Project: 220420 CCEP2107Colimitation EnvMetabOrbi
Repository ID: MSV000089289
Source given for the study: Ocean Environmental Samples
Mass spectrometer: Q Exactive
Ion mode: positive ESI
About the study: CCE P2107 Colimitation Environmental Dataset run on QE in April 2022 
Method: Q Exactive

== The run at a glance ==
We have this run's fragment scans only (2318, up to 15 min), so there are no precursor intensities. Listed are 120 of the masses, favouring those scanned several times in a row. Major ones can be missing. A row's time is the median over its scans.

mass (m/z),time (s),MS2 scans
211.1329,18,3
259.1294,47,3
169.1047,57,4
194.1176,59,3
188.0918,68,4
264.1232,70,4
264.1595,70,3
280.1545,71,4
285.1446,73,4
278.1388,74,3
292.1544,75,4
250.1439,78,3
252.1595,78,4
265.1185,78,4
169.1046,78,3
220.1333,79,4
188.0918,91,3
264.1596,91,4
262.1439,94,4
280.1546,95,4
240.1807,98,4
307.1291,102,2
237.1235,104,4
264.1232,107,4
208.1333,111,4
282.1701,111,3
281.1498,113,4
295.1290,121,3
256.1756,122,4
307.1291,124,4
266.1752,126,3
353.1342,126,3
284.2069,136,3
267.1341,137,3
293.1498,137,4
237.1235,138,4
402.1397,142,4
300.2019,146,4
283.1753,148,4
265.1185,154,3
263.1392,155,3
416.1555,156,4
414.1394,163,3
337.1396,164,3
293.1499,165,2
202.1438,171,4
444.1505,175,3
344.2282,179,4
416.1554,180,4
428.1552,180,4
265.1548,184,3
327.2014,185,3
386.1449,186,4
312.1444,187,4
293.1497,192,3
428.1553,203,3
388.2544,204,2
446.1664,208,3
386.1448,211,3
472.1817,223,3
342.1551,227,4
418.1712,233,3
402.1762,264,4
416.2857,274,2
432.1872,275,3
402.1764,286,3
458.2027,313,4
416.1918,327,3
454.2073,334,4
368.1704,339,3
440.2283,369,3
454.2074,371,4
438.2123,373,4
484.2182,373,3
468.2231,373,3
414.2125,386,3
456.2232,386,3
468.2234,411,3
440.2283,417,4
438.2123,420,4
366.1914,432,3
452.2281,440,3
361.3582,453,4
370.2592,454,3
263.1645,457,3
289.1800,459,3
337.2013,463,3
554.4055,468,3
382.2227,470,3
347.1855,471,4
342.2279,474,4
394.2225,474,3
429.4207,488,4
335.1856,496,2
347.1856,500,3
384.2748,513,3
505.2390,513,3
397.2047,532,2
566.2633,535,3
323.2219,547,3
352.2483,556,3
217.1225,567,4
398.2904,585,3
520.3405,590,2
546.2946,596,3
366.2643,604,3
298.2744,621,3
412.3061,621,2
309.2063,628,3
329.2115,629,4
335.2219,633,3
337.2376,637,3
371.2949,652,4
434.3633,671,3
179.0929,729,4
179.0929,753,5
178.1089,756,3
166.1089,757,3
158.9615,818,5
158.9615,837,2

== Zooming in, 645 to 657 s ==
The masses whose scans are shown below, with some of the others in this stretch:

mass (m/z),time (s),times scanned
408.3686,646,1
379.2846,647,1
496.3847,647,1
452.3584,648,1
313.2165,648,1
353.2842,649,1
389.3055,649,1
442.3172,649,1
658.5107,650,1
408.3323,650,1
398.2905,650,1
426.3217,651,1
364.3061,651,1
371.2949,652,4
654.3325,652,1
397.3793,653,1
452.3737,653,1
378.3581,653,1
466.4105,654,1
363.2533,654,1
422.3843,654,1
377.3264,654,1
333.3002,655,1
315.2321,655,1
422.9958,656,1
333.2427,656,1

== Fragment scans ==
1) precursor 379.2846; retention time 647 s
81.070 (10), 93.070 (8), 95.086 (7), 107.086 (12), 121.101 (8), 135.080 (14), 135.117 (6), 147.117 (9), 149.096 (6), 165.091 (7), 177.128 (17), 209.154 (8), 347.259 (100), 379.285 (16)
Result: Composition C23H39O4+; not identified further. (p = 0.99).
Peak formulas, by exact mass: 81.070 C6H9+; 93.070 C7H9+; 95.086 C7H11+; 107.086 C8H11+; 121.101 C9H13+; 135.080 C9H11O+; 135.117 C10H15+; 147.117 C11H15+; 149.096 C10H13O+; 165.091 C10H13O2+; 177.128 C12H17O+; 209.154 C13H21O2+; 347.259 C22H35O3+; 379.285 precursor

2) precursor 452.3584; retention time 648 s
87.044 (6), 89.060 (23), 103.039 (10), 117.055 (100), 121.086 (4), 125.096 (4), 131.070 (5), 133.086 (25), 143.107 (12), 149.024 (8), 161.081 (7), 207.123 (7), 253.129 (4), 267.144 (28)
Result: Ion C23H50NO7+, likely [M+NH4]+ of C23H46O7; structure open. (p = 0.97).
Structure candidates for C23H46O7 [M+NH4]+, most likely first: CCCCCCCCCCCCOCCOCCOCCOCCOCC(=O)OC, p=18%; something else, p=82%
Peak formulas, by exact mass: 87.044 C4H7O2+; 89.060 C4H9O2+; 103.039 C4H7O3+; 117.055 C5H9O3+; 121.086 C5H13O3+; 125.096 C8H13O+; 131.070 C6H11O3+; 133.086 C6H13O3+; 143.107 C8H15O2+; 161.081 C7H13O4+; 207.123 C9H19O5+; 253.129 C10H21O7+; 267.144 C11H23O7+

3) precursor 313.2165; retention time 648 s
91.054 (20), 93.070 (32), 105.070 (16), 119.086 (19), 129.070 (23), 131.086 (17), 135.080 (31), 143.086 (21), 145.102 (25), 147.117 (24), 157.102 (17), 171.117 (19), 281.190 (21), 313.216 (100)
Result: Composition C21H29O2+; not identified further. (p = 1.00).
Peak formulas, by exact mass: 91.054 C7H7+; 93.070 C7H9+; 105.070 C8H9+; 119.086 C9H11+; 129.070 C10H9+; 131.086 C10H11+; 135.080 C9H11O+; 143.086 C11H11+; 147.117 C11H15+; 157.102 C12H13+; 171.117 C13H15+; 281.190 C20H25O+; 313.216 precursor

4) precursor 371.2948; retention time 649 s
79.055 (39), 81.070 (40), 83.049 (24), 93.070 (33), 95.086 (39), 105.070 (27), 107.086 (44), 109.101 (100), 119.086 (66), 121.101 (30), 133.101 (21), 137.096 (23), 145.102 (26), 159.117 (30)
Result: Composition C25H39O2+; not identified further. (p = 1.00).
Peak formulas, by exact mass: 79.055 C6H7+; 81.070 C6H9+; 83.049 C5H7O+; 93.070 C7H9+; 95.086 C7H11+; 105.070 C8H9+; 107.086 C8H11+; 109.101 C8H13+; 119.086 C9H11+; 121.101 C9H13+; 133.101 C10H13+; 137.096 C9H13O+; 159.117 C12H15+

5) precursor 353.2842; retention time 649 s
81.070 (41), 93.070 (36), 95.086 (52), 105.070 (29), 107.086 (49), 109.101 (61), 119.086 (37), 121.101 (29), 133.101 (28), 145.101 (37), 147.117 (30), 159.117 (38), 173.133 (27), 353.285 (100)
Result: Composition C25H37O+; not identified further. (p = 1.00). Likely class: Prenol lipids.
Peak formulas, by exact mass: 81.070 C6H9+; 93.070 C7H9+; 95.086 C7H11+; 105.070 C8H9+; 107.086 C8H11+; 109.101 C8H13+; 119.086 C9H11+; 121.101 C9H13+; 133.101 C10H13+; 147.117 C11H15+; 159.117 C12H15+; 173.133 C13H17+; 353.285 precursor

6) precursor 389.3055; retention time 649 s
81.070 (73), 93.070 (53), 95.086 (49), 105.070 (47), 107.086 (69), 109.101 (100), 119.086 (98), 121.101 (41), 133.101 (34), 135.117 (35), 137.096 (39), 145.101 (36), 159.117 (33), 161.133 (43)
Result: Ion C25H41O3+, likely [M+H]+ of C25H40O3; structure open. (p = 0.71).
Peak formulas, by exact mass: 81.070 C6H9+; 93.070 C7H9+; 95.086 C7H11+; 105.070 C8H9+; 107.086 C8H11+; 109.101 C8H13+; 119.086 C9H11+; 121.101 C9H13+; 133.101 C10H13+; 135.117 C10H15+; 137.096 C9H13O+; 159.117 C12H15+; 161.133 C12H17+

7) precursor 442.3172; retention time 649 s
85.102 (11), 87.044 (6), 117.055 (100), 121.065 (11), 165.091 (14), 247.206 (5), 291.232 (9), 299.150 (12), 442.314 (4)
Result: Tentatively CCCCCCCCCc1ccc(OCCOCCOCCOCC(=O)OC)cc1 or a related isomer (C24H40O6, [M+NH4]+). (p = 0.52). Likely class: Phenol ethers.
Structure candidates for C24H40O6 [M+NH4]+, most likely first: CCCCCCCCCc1ccc(OCCOCCOCCOCC(=O)OC)cc1, p=43%; CCCCCCC(C)(C)c1ccc(OCCOCCOCCOCC(=O)OC)cc1 (in silico), p=4%; something else, p=53%
Peak formulas, by exact mass: 85.102 C6H13+; 87.044 C4H7O2+; 117.055 C5H9O3+; 121.065 C8H9O+; 165.091 C10H13O2+; 247.206 C17H27O+; 291.232 C19H31O2+; 299.150 C15H23O6+; 442.314 precursor

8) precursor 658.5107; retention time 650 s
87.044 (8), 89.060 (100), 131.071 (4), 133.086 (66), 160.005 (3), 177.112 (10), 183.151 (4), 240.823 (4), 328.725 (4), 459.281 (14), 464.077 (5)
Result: Ion C33H72NO11+, likely [M+NH4]+ of C33H68O11; structure open. (p = 0.78). Likely class: Organooxygen compounds.
Structure candidates for C33H68O11 [M+NH4]+, most likely first: C13-Alcohol-10-ethoxylate, CCCCCCCCCCCCCOCCOCCOCCOCCOCCOCCOCCOCCOCCOCCO, p=23%; CCCCCCCCCCCC(C)OCCOCCOCCOCCOCCOCCOCCOCCOCCOCCO, p=20%; CC(C)CCCCCCCCCCOCCOCCOCCOCCOCCOCCOCCOCCOCCOCCO, p=5%; something else, p=52%
Peak formulas, by exact mass: 87.044 C4H7O2+; 89.060 C4H9O2+; 133.086 C6H13O3+; 177.112 C8H17O4+; 459.281 C20H43O11+

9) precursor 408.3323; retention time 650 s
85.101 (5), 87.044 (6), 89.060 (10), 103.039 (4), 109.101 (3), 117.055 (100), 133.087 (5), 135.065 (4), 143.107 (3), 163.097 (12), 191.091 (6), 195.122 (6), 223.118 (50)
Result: [M+NH4]+ of C21H42O6; probably methyl 2-[2-[2-(2-dodecoxyethoxy)ethoxy]ethoxy]acetate, CCCCCCCCCCCCOCCOCCOCCOCC(=O)OC or a near isomer. (p = 0.71). Likely class: Carboxylic acids and derivatives.
Peak formulas, by exact mass: 85.101 C6H13+; 87.044 C4H7O2+; 103.039 C4H7O3+; 117.055 C5H9O3+; 135.065 C5H11O4+; 163.097 C7H15O4+; 191.091 C8H15O5+; 195.122 C8H19O5+; 223.118 C9H19O6+

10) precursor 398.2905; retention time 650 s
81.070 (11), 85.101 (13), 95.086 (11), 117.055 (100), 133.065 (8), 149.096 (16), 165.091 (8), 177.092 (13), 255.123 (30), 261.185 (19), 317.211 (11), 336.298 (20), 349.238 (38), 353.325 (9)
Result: Ion C22H40NO5+, likely [M+NH4]+ of C22H36O5; structure open. (p = 0.92).
Peak formulas, by exact mass: 81.070 C6H9+; 85.101 C6H13+; 95.086 C7H11+; 117.055 C5H9O3+; 133.065 C9H9O+; 149.096 C10H13O+; 165.091 C10H13O2+; 177.092 C11H13O2+; 255.123 C13H19O5+; 317.211 C20H29O3+; 349.238 C21H33O4+

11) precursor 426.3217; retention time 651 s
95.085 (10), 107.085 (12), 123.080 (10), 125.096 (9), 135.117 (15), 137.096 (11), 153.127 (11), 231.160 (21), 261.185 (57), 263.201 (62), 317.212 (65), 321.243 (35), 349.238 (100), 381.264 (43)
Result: Ion formula probably C24H44NO5+. (p = 0.65).
Peak formulas, by exact mass: 95.085 C7H11+; 107.085 C8H11+; 123.080 C8H11O+; 125.096 C8H13O+; 135.117 C10H15+; 137.096 C9H13O+; 153.127 C10H17O+; 231.160 C12H23O4+; 263.201 C17H27O2+; 321.243 C20H33O3+; 349.238 C21H33O4+; 381.264 C22H37O5+

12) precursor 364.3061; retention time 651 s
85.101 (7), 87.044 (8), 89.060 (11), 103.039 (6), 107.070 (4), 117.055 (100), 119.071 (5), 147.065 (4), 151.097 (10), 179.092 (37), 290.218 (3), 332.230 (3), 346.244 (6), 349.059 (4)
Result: Tentatively methyl 2-[2-(2-dodecoxyethoxy)ethoxy]acetate, CCCCCCCCCCCCOCCOCCOCC(=O)OC or a related isomer (C19H38O5, [M+NH4]+). (p = 0.54).
Peak formulas, by exact mass: 85.101 C6H13+; 87.044 C4H7O2+; 103.039 C4H7O3+; 117.055 C5H9O3+; 119.071 C5H11O3+; 151.097 C6H15O4+; 179.092 C7H15O5+

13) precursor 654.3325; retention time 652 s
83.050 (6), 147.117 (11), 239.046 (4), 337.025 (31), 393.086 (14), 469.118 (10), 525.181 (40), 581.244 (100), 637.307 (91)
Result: [M+NH4]+ of C33H50O8P2; best candidate, uncertain: CC(C)(C)c1ccc(OP2(=O)OCC3(CO2)COP(=O)(Oc2ccc(C(C)(C)C)cc2C(C)(C)C)OC3)c(C(C)(C)C)c1. (p = 0.66).
Structure candidates for C33H50O8P2 [M+NH4]+, most likely first: CC(C)(C)c1ccc(OP2(=O)OCC3(CO2)COP(=O)(Oc2ccc(C(C)(C)C)cc2C(C)(C)C)OC3)c(C(C)(C)C)c1, p=66%; something else, p=34%
Peak formulas, by exact mass: 83.050 C5H7O+; 147.117 C11H15+; 337.025 C11H15O8P2+; 393.086 C15H23O8P2+; 469.118 C21H27O8P2+; 525.181 C25H35O8P2+; 581.244 C29H43O8P2+; 637.307 C33H51O8P2+

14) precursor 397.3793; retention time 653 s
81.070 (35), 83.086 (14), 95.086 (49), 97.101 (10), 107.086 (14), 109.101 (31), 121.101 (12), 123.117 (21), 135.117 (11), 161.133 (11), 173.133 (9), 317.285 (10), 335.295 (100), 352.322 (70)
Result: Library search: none. Ranked ion formulas (unconfirmed): C24H49N2O2+, score 0.32. Precursor loses C2H7N to 352.322. By mass alone: 161.133 C12H17+, 135.117 C10H15+, 123.117 C9H15+, 121.101 C9H13+, 109.101 C8H13+, 107.086 C8H11+, 97.101 C7H13+, 95.086 C7H11+, 83.086 C6H11+, 81.070 C6H9+.

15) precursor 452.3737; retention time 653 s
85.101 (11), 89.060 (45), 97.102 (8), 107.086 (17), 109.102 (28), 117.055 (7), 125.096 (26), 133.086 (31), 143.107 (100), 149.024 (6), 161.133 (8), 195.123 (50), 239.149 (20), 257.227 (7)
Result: Ion formula probably C27H50NO4+. (p = 0.82).
Peak formulas, by exact mass: 85.101 C6H13+; 97.102 C7H13+; 107.086 C8H11+; 109.102 C8H13+; 117.055 C5H9O3+; 125.096 C8H13O+; 143.107 C8H15O2+; 149.024 C8H5O3+; 161.133 C12H17+

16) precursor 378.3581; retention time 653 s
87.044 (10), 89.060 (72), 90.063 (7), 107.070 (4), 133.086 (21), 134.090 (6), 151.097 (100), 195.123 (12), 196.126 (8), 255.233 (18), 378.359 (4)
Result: Tentatively 2-[2-(2-pentadecoxyethoxy)ethoxy]ethanol, CCCCCCCCCCCCCCCOCCOCCOCCO or a related isomer (C21H44O4, [M+NH4]+). (p = 0.52). Likely class: Organooxygen compounds.
Peak formulas, by exact mass: 87.044 C4H7O2+; 151.097 C6H15O4+; 378.359 precursor

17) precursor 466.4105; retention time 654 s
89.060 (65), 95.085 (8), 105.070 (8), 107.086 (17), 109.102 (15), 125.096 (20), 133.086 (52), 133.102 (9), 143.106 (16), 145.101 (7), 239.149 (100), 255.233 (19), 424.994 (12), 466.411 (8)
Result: Ion C25H56NO6+, likely [M+NH4]+ of C25H52O6; structure open. (p = 0.83).
Structure candidates for C25H52O6 [M+NH4]+, most likely first: CCCCCCCCCCCCCCCOCCOCCOCCOCCOCCO, p=21%; CCCCCCCCCCCCCC(C)OCCOCCOCCOCCOCCO (in silico), p=4%; something else, p=75%
Peak formulas, by exact mass: 95.085 C7H11+; 105.070 C8H9+; 107.086 C8H11+; 109.102 C8H13+; 125.096 C8H13O+; 133.102 C10H13+; 143.106 C8H15O2+; 239.149 C10H23O6+; 466.411 precursor

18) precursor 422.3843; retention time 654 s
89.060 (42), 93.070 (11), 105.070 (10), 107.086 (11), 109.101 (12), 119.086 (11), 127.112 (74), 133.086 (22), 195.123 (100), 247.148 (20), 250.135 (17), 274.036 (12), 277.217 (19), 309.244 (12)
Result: Ion C23H52NO5+, likely [M+NH4]+ of C23H48O5; structure open. (p = 0.74).
Structure candidates for C23H48O5 [M+NH4]+, most likely first: 2-[2-[2-(2-pentadecoxyethoxy)ethoxy]ethoxy]ethanol, CCCCCCCCCCCCCCCOCCOCCOCCOCCO, p=38%; something else, p=62%
Peak formulas, by exact mass: 93.070 C7H9+; 105.070 C8H9+; 107.086 C8H11+; 109.101 C8H13+; 119.086 C9H11+; 127.112 C8H15O+; 195.123 C8H19O5+

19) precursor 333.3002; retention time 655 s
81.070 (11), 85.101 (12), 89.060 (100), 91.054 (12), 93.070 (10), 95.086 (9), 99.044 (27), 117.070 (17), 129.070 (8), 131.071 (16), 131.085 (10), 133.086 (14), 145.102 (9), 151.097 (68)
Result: Ion C19H41O4+, likely [M+H]+ of C19H40O4; structure open. (p = 0.94). Likely class: Organooxygen compounds.
Structure candidates for C19H40O4 [M+H]+, most likely first: 2-[2-(2-tridecoxyethoxy)ethoxy]ethanol, CCCCCCCCCCCCCOCCOCCOCCO, p=51%; something else, p=49%
Peak formulas, by exact mass: 81.070 C6H9+; 85.101 C6H13+; 91.054 C7H7+; 93.070 C7H9+; 95.086 C7H11+; 99.044 C5H7O2+; 131.071 C6H11O3+; 151.097 C6H15O4+

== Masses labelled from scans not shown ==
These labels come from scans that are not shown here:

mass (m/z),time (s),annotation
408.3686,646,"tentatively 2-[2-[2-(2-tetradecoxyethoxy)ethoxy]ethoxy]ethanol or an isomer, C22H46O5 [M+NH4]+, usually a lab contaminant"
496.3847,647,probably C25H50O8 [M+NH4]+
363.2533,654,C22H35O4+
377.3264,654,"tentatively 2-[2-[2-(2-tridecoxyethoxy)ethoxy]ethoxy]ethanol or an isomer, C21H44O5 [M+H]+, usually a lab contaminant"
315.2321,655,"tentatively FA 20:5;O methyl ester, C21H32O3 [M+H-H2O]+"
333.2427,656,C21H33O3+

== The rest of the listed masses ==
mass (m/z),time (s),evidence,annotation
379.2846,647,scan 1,C23H39O4+
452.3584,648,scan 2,probably C23H46O7 [M+NH4]+
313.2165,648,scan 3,C21H29O2+
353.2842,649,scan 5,C25H37O+
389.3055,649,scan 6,probably C25H40O3 [M+H]+
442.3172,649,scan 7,"tentatively CCCCCCCCCc1ccc(OCCOCCOCCOCC(=O)OC)cc1 or an isomer, C24H40O6 [M+NH4]+, usually a lab contaminant"
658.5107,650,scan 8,probably C33H68O11 [M+NH4]+
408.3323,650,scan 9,"likely methyl 2-[2-[2-(2-dodecoxyethoxy)ethoxy]ethoxy]acetate or an isomer, C21H42O6 [M+NH4]+, usually a lab contaminant"
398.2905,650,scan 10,probably C22H36O5 [M+NH4]+
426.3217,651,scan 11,tentatively C24H44NO5+
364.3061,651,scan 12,"tentatively methyl 2-[2-(2-dodecoxyethoxy)ethoxy]acetate or an isomer, C19H38O5 [M+NH4]+, usually a lab contaminant"
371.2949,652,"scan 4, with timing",probably [M+H-H2O]+ of the molecule that gives 389.3055 (C25H40O3)
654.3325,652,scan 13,"tentatively CC(C)(C)c1ccc(OP2(=O)OCC3(CO2)COP(=O)(Oc2ccc(C(C)(C)C)cc2C(C)(C)C)OC3)c(C(C)(C)C)c1, C33H50O8P2 [M+NH4]+, usually a lab contaminant"
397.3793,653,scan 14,not assigned
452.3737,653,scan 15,tentatively C27H50NO4+
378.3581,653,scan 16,"tentatively 2-[2-(2-pentadecoxyethoxy)ethoxy]ethanol or an isomer, C21H44O4 [M+NH4]+, usually a lab contaminant"
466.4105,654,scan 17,probably C25H52O6 [M+NH4]+
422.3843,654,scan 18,probably C23H48O5 [M+NH4]+
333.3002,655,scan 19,probably C19H40O4 [M+H]+
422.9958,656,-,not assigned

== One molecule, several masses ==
- At 649 s, 2 masses probably come from one molecule, C25H40O3: 389.3055 [M+H]+ and 371.2949 [M+H-H2O]+.